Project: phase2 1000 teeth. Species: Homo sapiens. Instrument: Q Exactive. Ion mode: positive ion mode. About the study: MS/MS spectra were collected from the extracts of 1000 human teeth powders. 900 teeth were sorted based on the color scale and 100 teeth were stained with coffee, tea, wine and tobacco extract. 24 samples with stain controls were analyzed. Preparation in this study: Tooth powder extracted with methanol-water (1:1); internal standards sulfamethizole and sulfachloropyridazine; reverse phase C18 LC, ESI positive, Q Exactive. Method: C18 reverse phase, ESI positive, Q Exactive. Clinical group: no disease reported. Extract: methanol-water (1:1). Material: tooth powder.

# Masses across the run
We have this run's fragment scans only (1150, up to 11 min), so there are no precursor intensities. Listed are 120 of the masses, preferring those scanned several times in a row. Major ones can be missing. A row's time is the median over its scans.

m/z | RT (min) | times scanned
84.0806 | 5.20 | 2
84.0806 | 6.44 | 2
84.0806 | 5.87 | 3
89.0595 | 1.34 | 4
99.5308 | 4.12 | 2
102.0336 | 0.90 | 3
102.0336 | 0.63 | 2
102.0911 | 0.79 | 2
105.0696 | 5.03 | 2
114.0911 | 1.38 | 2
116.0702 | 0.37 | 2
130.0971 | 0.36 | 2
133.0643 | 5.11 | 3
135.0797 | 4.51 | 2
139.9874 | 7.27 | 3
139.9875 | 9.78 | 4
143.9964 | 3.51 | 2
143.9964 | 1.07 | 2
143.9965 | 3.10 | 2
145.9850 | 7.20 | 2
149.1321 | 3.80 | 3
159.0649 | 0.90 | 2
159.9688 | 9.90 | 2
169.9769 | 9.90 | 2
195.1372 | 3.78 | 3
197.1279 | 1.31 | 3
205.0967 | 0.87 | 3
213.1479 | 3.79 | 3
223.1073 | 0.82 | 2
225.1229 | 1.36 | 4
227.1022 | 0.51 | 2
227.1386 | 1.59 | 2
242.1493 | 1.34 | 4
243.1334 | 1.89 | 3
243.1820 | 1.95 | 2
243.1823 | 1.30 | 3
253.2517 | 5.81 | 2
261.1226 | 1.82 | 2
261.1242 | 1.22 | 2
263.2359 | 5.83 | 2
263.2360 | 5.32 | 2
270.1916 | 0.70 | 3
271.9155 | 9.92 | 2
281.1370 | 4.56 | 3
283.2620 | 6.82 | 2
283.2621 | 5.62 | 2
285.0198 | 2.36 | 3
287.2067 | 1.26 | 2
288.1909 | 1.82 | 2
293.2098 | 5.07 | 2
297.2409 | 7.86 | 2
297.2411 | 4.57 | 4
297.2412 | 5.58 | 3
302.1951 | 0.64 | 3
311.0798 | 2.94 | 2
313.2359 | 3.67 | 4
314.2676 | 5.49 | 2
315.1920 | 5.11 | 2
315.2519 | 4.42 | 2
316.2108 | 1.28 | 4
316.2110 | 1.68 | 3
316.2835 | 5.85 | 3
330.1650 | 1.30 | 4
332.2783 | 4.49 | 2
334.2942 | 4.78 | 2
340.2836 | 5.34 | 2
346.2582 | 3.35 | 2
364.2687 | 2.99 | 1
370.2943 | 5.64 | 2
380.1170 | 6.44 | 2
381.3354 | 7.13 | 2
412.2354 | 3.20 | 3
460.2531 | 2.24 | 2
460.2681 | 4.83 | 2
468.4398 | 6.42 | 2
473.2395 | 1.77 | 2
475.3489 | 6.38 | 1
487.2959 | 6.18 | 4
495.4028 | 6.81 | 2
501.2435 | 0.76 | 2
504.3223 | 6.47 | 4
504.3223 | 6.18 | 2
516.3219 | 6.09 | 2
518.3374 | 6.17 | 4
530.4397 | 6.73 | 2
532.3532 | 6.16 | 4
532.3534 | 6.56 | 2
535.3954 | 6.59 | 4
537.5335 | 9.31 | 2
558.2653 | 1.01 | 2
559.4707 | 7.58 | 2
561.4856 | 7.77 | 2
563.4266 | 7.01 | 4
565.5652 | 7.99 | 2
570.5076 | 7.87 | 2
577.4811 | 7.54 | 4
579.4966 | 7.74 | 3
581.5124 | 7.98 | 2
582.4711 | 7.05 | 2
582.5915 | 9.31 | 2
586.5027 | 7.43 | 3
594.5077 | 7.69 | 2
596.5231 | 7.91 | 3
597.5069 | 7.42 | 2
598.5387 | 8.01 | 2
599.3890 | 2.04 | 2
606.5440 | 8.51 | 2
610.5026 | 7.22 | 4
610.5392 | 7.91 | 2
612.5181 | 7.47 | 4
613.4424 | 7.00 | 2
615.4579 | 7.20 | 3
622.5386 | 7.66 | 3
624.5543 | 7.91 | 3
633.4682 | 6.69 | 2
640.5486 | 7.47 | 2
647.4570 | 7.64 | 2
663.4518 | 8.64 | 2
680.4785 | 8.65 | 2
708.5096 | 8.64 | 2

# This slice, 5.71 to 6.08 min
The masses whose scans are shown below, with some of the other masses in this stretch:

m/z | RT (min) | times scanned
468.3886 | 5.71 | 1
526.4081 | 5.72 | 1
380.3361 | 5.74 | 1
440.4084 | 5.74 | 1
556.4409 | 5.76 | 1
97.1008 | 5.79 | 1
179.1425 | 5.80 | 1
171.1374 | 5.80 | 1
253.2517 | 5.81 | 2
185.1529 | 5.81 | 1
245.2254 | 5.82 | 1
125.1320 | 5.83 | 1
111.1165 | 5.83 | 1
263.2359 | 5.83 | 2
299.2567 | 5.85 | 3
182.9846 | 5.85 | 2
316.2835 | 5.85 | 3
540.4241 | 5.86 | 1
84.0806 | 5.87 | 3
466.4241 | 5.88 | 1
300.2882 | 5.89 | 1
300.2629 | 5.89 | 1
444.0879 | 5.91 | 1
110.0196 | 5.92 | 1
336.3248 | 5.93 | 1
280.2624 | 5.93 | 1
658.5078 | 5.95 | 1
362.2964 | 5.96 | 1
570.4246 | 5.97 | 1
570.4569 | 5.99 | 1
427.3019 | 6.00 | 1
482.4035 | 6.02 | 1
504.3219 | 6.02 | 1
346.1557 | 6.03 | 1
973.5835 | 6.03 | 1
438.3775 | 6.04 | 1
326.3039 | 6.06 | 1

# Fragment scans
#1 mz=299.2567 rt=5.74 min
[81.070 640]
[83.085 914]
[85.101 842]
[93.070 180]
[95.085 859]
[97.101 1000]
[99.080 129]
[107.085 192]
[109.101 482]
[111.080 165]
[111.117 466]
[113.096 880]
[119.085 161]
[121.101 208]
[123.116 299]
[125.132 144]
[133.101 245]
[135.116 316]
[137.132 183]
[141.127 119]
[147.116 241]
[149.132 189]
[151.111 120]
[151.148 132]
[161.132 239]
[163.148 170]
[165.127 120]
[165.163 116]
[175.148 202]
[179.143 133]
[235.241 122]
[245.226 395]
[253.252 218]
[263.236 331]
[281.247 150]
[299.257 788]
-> The ion is C18H35O3+. (p = 1.00).
Peaks: 299.257 C18H35O3+ precursor; 281.247 C18H33O2+ (loss of H2O); 263.236 C18H31O+ (loss of 2 H2O); 253.252 C17H33O+ (loss of CH2O2); 245.226 C18H29+ (loss of 3 H2O); 235.241 C17H31+ (loss of CH2O2 + H2O); 165.163 C12H21+ (loss of C6H14O3); 163.148 C12H19+; 161.132 C12H17+; 151.148 C11H19+ (loss of C7H16O3); 151.111 C10H15O+; 149.132 C11H17+; 147.116 C11H15+; 141.127 C9H17O+ (loss of C9H18O2); 137.132 C10H17+ (loss of C8H18O3); 135.116 C10H15+; 133.101 C10H13+; 125.132 C9H17+ (loss of C9H18O3); 123.116 C9H15+ (loss of C9H20O3); 121.101 C9H13+; 119.085 C9H11+; 113.096 C7H13O+ (loss of C11H22O2); 111.117 C8H15+ (loss of C10H20O3); 111.080 C7H11O+ (loss of C11H24O2); 109.101 C8H13+ (loss of C10H22O3); 107.085 C8H11+; 99.080 C6H11O+; 97.101 C7H13+; 95.085 C7H11+; 93.070 C7H9+; 85.101 C6H13+; 83.085 C6H11+; 81.070 C6H9+

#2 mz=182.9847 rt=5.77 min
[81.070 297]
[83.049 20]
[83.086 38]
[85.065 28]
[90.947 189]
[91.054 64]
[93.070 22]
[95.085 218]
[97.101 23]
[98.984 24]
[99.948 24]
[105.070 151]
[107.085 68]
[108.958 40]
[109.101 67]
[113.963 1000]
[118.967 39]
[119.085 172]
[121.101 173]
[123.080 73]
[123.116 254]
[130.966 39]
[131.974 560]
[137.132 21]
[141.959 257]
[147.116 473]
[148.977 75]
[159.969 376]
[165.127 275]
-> Likely inorganic or metal-containing ion. A better scan would help confirm this. (p = 0.78)

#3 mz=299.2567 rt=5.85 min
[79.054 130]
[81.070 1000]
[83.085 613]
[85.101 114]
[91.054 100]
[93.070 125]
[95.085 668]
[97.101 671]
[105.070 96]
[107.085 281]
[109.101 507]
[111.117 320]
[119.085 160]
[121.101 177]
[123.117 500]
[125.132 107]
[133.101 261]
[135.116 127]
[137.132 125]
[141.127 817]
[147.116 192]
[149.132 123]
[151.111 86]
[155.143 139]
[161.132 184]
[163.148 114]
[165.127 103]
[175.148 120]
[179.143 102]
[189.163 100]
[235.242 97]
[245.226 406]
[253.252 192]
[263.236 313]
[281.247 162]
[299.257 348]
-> Level 3: related to FA 18:2, with +H2O (+18.0106 Da). Ion formula C18H35O3+. Suggests water added: a hydrated form, or a less dehydrated ion of the same compound. Treat the relationship as a lead only.
Peaks: 299.257 C18H35O3+ precursor; 281.247 C18H33O2+ (loss of H2O); 263.236 C18H31O+ (loss of 2 H2O); 245.226 C18H29+ (loss of 3 H2O); 163.148 C12H19+; 161.132 C12H17+; 155.143 C10H19O+ (loss of C8H16O2); 151.111 C10H15O+; 149.132 C11H17+; 147.116 C11H15+; 141.127 C9H17O+ (loss of C9H18O2); 137.132 C10H17+ (loss of C8H18O3); 135.116 C10H15+; 133.101 C10H13+; 125.132 C9H17+ (loss of C9H18O3); 123.117 C9H15+ (loss of C9H20O3); 121.101 C9H13+; 119.085 C9H11+; 111.117 C8H15+ (loss of C10H20O3); 109.101 C8H13+ (loss of C10H22O3); 107.085 C8H11+; 105.070 C8H9+; 97.101 C7H13+; 95.085 C7H11+; 93.070 C7H9+; 85.101 C6H13+; 83.085 C6H11+; 81.070 C6H9+

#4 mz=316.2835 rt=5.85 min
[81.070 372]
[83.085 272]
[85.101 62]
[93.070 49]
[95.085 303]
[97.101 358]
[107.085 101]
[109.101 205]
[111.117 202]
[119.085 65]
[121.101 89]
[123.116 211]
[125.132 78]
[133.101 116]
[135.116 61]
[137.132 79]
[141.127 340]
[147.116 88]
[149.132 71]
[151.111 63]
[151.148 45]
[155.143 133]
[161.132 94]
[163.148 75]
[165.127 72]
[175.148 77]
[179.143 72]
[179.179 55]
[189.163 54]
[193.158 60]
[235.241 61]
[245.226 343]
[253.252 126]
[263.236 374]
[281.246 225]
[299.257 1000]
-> The ion is C18H38NO3+. (p = 1.00). Class: Fatty Acyls.
Peaks: 299.257 C18H35O3+ (loss of NH3); 281.246 C18H33O2+ (loss of H2O + NH3); 263.236 C18H31O+ (loss of 2 H2O + NH3); 253.252 C17H33O+ (loss of CH5NO2); 245.226 C18H29+; 235.241 C17H31+; 165.127 C11H17O+; 163.148 C12H19+; 161.132 C12H17+; 155.143 C10H19O+ (loss of C8H19NO2); 151.148 C11H19+; 151.111 C10H15O+; 149.132 C11H17+; 147.116 C11H15+; 141.127 C9H17O+ (loss of C9H21NO2); 137.132 C10H17+; 135.116 C10H15+; 133.101 C10H13+; 125.132 C9H17+ (loss of C9H21NO3); 123.116 C9H15+; 121.101 C9H13+; 119.085 C9H11+; 111.117 C8H15+; 109.101 C8H13+; 107.085 C8H11+; 97.101 C7H13+; 95.085 C7H11+; 93.070 C7H9+; 85.101 C6H13+; 83.085 C6H11+; 81.070 C6H9+

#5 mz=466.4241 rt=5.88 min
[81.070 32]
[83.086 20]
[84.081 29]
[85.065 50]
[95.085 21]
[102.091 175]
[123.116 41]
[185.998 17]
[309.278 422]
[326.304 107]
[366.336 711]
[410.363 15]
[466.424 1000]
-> Ion C29H56NO3+, likely [M+H]+ of C29H55NO3; structure open. (p = 0.97). Class: Fatty Acyls.
Ranked candidates for C29H55NO3 [M+H]+: CCCCCCCCC=CCCCCCCCC(=O)OCCN1C(C)(C)CC(O)CC1(C)C (in silico) (17%); other (83%)
Peaks: 466.424 C29H56NO3+ precursor; 366.336 C23H44NO2+ (loss of C6H12O); 326.304 C20H40NO2+ (loss of C9H16O); 309.278 C20H37O2+ (loss of C9H19NO); 123.116 C9H15+; 102.091 C5H12NO+; 85.065 C5H9O+; 84.081 C5H10N+; 81.070 C6H9+

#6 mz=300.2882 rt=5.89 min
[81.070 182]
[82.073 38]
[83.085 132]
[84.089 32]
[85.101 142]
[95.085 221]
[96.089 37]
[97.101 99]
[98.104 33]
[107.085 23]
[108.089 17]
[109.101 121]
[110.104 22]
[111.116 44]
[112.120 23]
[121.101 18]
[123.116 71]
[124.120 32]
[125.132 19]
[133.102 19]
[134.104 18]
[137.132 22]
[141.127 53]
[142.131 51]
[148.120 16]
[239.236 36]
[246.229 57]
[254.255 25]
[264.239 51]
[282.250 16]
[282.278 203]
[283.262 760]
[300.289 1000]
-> [M+H]+ of C18H37NO2; probably Palmitoylethanolamide, CCCCCCCCCCCCCCCC(=O)NCCO or a near isomer. (p = 0.74). Class: Organonitrogen compounds.
Peaks: 300.289 C18H38NO2+ precursor; 283.262 C18H35O2+ (loss of NH3); 282.278 C18H36NO+ (loss of H2O); 239.236 C16H31O+ (loss of C2H7NO); 141.127 C9H17O+ (loss of C9H21NO); 123.116 C9H15+; 111.116 C8H15+ (loss of C10H23NO2); 109.101 C8H13+; 97.101 C7H13+; 95.085 C7H11+; 85.101 C6H13+; 83.085 C6H11+; 81.070 C6H9+

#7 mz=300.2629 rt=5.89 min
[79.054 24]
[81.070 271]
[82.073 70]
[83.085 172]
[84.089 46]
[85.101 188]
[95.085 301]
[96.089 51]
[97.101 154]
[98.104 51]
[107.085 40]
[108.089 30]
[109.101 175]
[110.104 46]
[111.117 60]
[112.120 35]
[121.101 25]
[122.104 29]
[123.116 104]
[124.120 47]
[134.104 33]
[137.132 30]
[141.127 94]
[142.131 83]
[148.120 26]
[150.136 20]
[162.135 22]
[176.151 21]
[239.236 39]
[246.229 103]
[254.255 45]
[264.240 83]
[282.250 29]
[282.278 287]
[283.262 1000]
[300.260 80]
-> Tentative formulas, best first: C16H34N3O2+, score 0.68. If right, neutral C16H33N3O2, [M+H]+. Under C16H34N3O2+: fragments: 141.127 C9H17O+, 123.116 C9H15+, 111.117 C8H15+, 109.101 C8H13+, 107.085 C8H11+, 97.101 C7H13+, 95.085 C7H11+, 85.101 C6H13+, 83.085 C6H11+, 81.070 C6H9+.

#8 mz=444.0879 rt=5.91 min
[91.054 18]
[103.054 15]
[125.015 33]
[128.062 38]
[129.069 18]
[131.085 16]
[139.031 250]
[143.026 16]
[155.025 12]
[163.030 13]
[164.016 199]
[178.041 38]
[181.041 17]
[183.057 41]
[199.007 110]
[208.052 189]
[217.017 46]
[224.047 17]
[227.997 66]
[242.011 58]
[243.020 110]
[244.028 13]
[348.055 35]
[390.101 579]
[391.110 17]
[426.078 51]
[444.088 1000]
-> No annotation.

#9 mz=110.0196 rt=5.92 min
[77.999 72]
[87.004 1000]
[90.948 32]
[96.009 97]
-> Likely inorganic or metal-containing ion. (p = 0.92)

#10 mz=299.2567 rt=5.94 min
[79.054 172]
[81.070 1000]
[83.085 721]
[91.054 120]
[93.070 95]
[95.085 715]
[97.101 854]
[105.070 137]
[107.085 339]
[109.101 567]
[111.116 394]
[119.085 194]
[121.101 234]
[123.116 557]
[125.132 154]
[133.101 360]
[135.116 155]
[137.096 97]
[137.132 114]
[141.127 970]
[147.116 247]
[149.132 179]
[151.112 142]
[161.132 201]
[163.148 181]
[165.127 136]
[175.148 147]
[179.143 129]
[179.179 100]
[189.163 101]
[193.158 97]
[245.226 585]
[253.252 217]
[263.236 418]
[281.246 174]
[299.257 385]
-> The ion is C18H35O3+. (p = 1.00).
Peaks: 299.257 C18H35O3+ precursor; 281.246 C18H33O2+ (loss of H2O); 263.236 C18H31O+ (loss of 2 H2O); 253.252 C17H33O+ (loss of CH2O2); 245.226 C18H29+ (loss of 3 H2O); 179.179 C13H23+ (loss of C5H12O3); 163.148 C12H19+; 161.132 C12H17+; 151.112 C10H15O+; 149.132 C11H17+; 147.116 C11H15+; 141.127 C9H17O+ (loss of C9H18O2); 137.132 C10H17+ (loss of C8H18O3); 137.096 C9H13O+; 135.116 C10H15+; 133.101 C10H13+; 125.132 C9H17+ (loss of C9H18O3); 123.116 C9H15+ (loss of C9H20O3); 121.101 C9H13+; 119.085 C9H11+; 111.116 C8H15+ (loss of C10H20O3); 109.101 C8H13+ (loss of C10H22O3); 107.085 C8H11+; 105.070 C8H9+; 97.101 C7H13+; 95.085 C7H11+; 93.070 C7H9+; 91.054 C7H7+; 83.085 C6H11+; 81.070 C6H9+; 79.054 C6H7+

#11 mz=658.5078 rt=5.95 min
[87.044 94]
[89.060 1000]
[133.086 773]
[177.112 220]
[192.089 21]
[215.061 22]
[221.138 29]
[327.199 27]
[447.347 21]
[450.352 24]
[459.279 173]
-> Ion C33H72NO11+, likely [M+NH4]+ of C33H68O11; structure open. (p = 0.78). Class: Organooxygen compounds.
Ranked candidates for C33H68O11 [M+NH4]+: C13-Alcohol-10-ethoxylate, CCCCCCCCCCCCCOCCOCCOCCOCCOCCOCCOCCOCCOCCOCCO (23%); CCCCCCCCCCCC(C)OCCOCCOCCOCCOCCOCCOCCOCCOCCOCCO (20%); CC(C)CCCCCCCCCCOCCOCCOCCOCCOCCOCCOCCOCCOCCOCCO (5%); other (52%)
Peaks: 459.279 C20H43O11+ (loss of C13H29N); 177.112 C8H17O4+; 133.086 C6H13O3+; 89.060 C4H9O2+; 87.044 C4H7O2+

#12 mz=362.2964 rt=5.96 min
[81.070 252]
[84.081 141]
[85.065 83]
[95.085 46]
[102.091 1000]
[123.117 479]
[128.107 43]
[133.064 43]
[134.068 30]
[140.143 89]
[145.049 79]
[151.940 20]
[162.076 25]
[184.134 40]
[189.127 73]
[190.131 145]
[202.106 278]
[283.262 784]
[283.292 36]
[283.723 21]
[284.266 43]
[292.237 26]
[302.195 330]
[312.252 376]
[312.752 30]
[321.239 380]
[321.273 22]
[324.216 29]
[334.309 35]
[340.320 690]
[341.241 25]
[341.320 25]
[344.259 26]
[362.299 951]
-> Small ions: 140.143 C9H18N+, 123.117 C9H15+, 102.091 C5H12NO+, 85.065 C5H9O+, 84.081 C5H10N+, 81.070 C6H9+.

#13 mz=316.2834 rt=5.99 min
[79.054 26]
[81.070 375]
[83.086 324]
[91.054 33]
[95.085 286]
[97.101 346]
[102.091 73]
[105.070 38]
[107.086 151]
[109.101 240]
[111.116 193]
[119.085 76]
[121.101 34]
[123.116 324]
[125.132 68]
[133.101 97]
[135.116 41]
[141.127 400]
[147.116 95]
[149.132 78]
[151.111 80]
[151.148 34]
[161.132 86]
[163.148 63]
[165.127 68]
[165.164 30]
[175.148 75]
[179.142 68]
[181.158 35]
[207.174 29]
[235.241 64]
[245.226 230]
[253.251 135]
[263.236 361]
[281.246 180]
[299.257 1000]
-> The ion is C18H38NO3+. (p = 1.00). Class: Fatty Acyls.
Peaks: 299.257 C18H35O3+ (loss of NH3); 281.246 C18H33O2+ (loss of H2O + NH3); 263.236 C18H31O+ (loss of 2 H2O + NH3); 245.226 C18H29+; 235.241 C17H31+; 165.127 C11H17O+; 163.148 C12H19+; 161.132 C12H17+; 151.111 C10H15O+; 149.132 C11H17+; 147.116 C11H15+; 141.127 C9H17O+ (loss of C9H21NO2); 135.116 C10H15+; 133.101 C10H13+; 125.132 C9H17+ (loss of C9H21NO3); 123.116 C9H15+; 119.085 C9H11+; 111.116 C8H15+; 109.101 C8H13+; 107.086 C8H11+; 97.101 C7H13+; 95.085 C7H11+; 83.086 C6H11+; 81.070 C6H9+

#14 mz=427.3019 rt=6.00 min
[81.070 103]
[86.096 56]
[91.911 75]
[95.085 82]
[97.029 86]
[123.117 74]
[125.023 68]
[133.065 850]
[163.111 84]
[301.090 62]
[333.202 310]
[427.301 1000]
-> Ion formula probably C22H44NaO6+. Another ion of the same compound would help confirm this. (p = 0.74).
Peaks: 427.301 C22H44NaO6+ precursor; 163.111 C11H15O+; 133.065 C9H9O+; 125.023 C6H5O3+; 123.117 C9H15+; 97.029 C5H5O2+; 95.085 C7H11+; 81.070 C6H9+

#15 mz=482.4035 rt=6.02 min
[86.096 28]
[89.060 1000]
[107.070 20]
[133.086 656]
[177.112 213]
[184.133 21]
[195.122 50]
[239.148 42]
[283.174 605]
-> Ion C25H56NO7+, likely [M+NH4]+ of C25H52O7; structure open. (p = 0.89). Class: Organooxygen compounds.
Ranked candidates for C25H52O7 [M+NH4]+: CCCCCCCCCCCCCOCCOCCOCCOCCOCCOCCO (27%); CCCCCCCCCCCC(C)OCCOCCOCCOCCOCCOCCO (in silico) (8%); other (65%)
Peaks: 283.174 C12H27O7+ (loss of C13H29N); 239.148 C10H23O6+; 195.122 C8H19O5+

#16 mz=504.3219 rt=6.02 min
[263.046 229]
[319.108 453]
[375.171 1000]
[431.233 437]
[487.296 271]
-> [M+NH4]+ of C29H43O4P; best candidate, uncertain: CC(C)(C)c1cc2c(c(C(C)(C)C)c1)OP(=O)(O)Oc1c(cc(C(C)(C)C)cc1C(C)(C)C)C2. (p = 0.63).
Ranked candidates for C29H43O4P [M+NH4]+: CC(C)(C)c1cc2c(c(C(C)(C)C)c1)OP(=O)(O)Oc1c(cc(C(C)(C)C)cc1C(C)(C)C)C2 (63%); other (37%)
Peaks: 487.296 C29H44O4P+ (loss of NH3); 431.233 C25H36O4P+ (loss of C4H11N); 375.171 C21H28O4P+ (loss of C8H19N); 319.108 C17H20O4P+ (loss of C12H27N); 263.046 C13H12O4P+

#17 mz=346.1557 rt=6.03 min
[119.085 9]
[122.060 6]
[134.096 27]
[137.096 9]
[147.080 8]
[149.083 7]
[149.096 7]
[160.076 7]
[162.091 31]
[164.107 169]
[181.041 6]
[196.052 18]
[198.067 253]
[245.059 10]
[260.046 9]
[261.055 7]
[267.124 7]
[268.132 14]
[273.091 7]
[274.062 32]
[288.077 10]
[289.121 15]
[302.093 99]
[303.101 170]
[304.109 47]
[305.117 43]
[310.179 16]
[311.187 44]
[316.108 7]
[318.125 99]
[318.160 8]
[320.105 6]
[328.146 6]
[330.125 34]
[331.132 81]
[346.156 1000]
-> Ion C20H25ClNO2+, likely [M+H]+ of C20H24ClNO2; structure open. (p = 0.81).
Ranked candidates for C20H24ClNO2 [M+H]+: CC1=CC(=O)C(C(C)C)=CC1=Nc1cc(C(C)C)c(O)c(Cl)c1C (in silico) (11%); other (89%)
Peaks: 346.156 C20H25ClNO2+ precursor; 331.132 C19H22ClNO2+•; 330.125 C19H21ClNO2+ (loss of CH4); 318.125 C18H21ClNO2+ (loss of C2H4); 311.187 C20H25NO2+•; 310.179 C20H24NO2+ (loss of HCl); 305.117 C17H20ClNO2+•; 304.109 C17H19ClNO2+ (loss of C3H6); 303.101 C17H18ClNO2+•; 302.093 C17H17ClNO2+ (loss of C3H8); 274.062 C15H13ClNO2+ (loss of C5H12); 268.132 C17H18NO2+ (loss of C3H7Cl); 198.067 C10H13ClNO+ (loss of C10H12O); 196.052 C10H11ClNO+ (loss of C10H14O); 164.107 C10H14NO+ (loss of C10H11ClO); 162.091 C10H12NO+ (loss of C10H13ClO); 134.096 C9H12N+

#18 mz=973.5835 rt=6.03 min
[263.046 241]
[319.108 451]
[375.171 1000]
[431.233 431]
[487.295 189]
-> Comes out with scan 16, and together they fit one molecule, C29H43O4P, as [M+NH4]+ there and [2M+H]+ here. That would make the ion C58H87O8P2+.
Peaks: 431.233 C25H36O4P+; 375.171 C21H28O4P+; 319.108 C17H20O4P+; 263.046 C13H12O4P+

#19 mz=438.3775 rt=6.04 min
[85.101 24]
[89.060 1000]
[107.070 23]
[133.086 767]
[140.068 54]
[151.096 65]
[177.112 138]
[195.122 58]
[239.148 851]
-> Ion C23H52NO6+, likely [M+NH4]+ of C23H48O6; structure open. (p = 0.89). Class: Organooxygen compounds.
Ranked candidates for C23H48O6 [M+NH4]+: 2-[2-[2-[2-(2-tridecoxyethoxy)ethoxy]ethoxy]ethoxy]ethanol, CCCCCCCCCCCCCOCCOCCOCCOCCOCCO (20%); CCCCCCCCCCCC(C)OCCOCCOCCOCCOCCO (in silico) (11%); other (69%)
Peaks: 239.148 C10H23O6+ (loss of C13H29N); 195.122 C8H19O5+; 151.096 C6H15O4+

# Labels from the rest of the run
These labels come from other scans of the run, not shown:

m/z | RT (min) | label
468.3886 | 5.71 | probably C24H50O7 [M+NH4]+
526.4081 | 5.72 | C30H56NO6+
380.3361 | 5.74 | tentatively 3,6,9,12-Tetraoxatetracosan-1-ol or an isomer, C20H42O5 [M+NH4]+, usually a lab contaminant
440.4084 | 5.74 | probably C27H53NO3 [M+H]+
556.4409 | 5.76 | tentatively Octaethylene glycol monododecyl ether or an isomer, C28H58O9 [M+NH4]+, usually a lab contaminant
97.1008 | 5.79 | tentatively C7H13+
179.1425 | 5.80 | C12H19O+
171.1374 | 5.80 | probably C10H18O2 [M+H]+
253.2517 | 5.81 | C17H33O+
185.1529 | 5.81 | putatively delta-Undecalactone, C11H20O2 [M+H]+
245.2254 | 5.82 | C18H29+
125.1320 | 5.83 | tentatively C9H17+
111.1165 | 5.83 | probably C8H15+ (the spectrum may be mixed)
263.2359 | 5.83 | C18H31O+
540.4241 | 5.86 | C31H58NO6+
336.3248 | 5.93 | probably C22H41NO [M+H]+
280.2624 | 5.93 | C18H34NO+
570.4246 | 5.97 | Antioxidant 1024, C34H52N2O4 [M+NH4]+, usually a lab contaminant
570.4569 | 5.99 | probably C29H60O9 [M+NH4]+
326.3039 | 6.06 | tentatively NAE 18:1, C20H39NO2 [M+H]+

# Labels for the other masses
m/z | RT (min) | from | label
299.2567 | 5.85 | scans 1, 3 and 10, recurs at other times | C18H35O3+ (perhaps background, or a peak's tail)
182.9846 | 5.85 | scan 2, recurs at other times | probably an inorganic or metal-containing ion (perhaps background, or a peak's tail)
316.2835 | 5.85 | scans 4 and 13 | C18H38NO3+
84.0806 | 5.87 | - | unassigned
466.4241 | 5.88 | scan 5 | probably C29H55NO3 [M+H]+
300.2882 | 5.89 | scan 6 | likely Palmitoylethanolamide or an isomer, C18H37NO2 [M+H]+
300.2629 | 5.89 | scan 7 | unassigned
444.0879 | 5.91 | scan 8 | unassigned
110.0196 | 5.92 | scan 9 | probably an inorganic or metal-containing ion
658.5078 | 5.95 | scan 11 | probably C33H68O11 [M+NH4]+
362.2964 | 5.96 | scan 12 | unassigned
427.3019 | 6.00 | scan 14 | tentatively C22H44NaO6+
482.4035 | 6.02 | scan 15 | probably C25H52O7 [M+NH4]+
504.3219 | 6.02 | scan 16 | tentatively CC(C)(C)c1cc2c(c(C(C)(C)C)c1)OP(=O)(O)Oc1c(cc(C(C)(C)C)cc1C(C)(C)C)C2, C29H43O4P [M+NH4]+, usually a lab contaminant
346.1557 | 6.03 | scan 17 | probably C20H24ClNO2 [M+H]+
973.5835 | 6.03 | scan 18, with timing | probably [2M+H]+ of the molecule that gives 504.3219 (C29H43O4P), usually a lab contaminant
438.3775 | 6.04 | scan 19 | probably C23H48O6 [M+NH4]+

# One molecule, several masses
- At 6.02 min, 2 masses probably come from one molecule, tentatively CC(C)(C)c1cc2c(c(C(C)(C)C)c1)OP(=O)(O)Oc1c(cc(C(C)(C)C)cc1C(C)(C)C)C2 (C29H43O4P), usually a lab contaminant: 504.3219 [M+NH4]+ and 973.5835 [2M+H]+.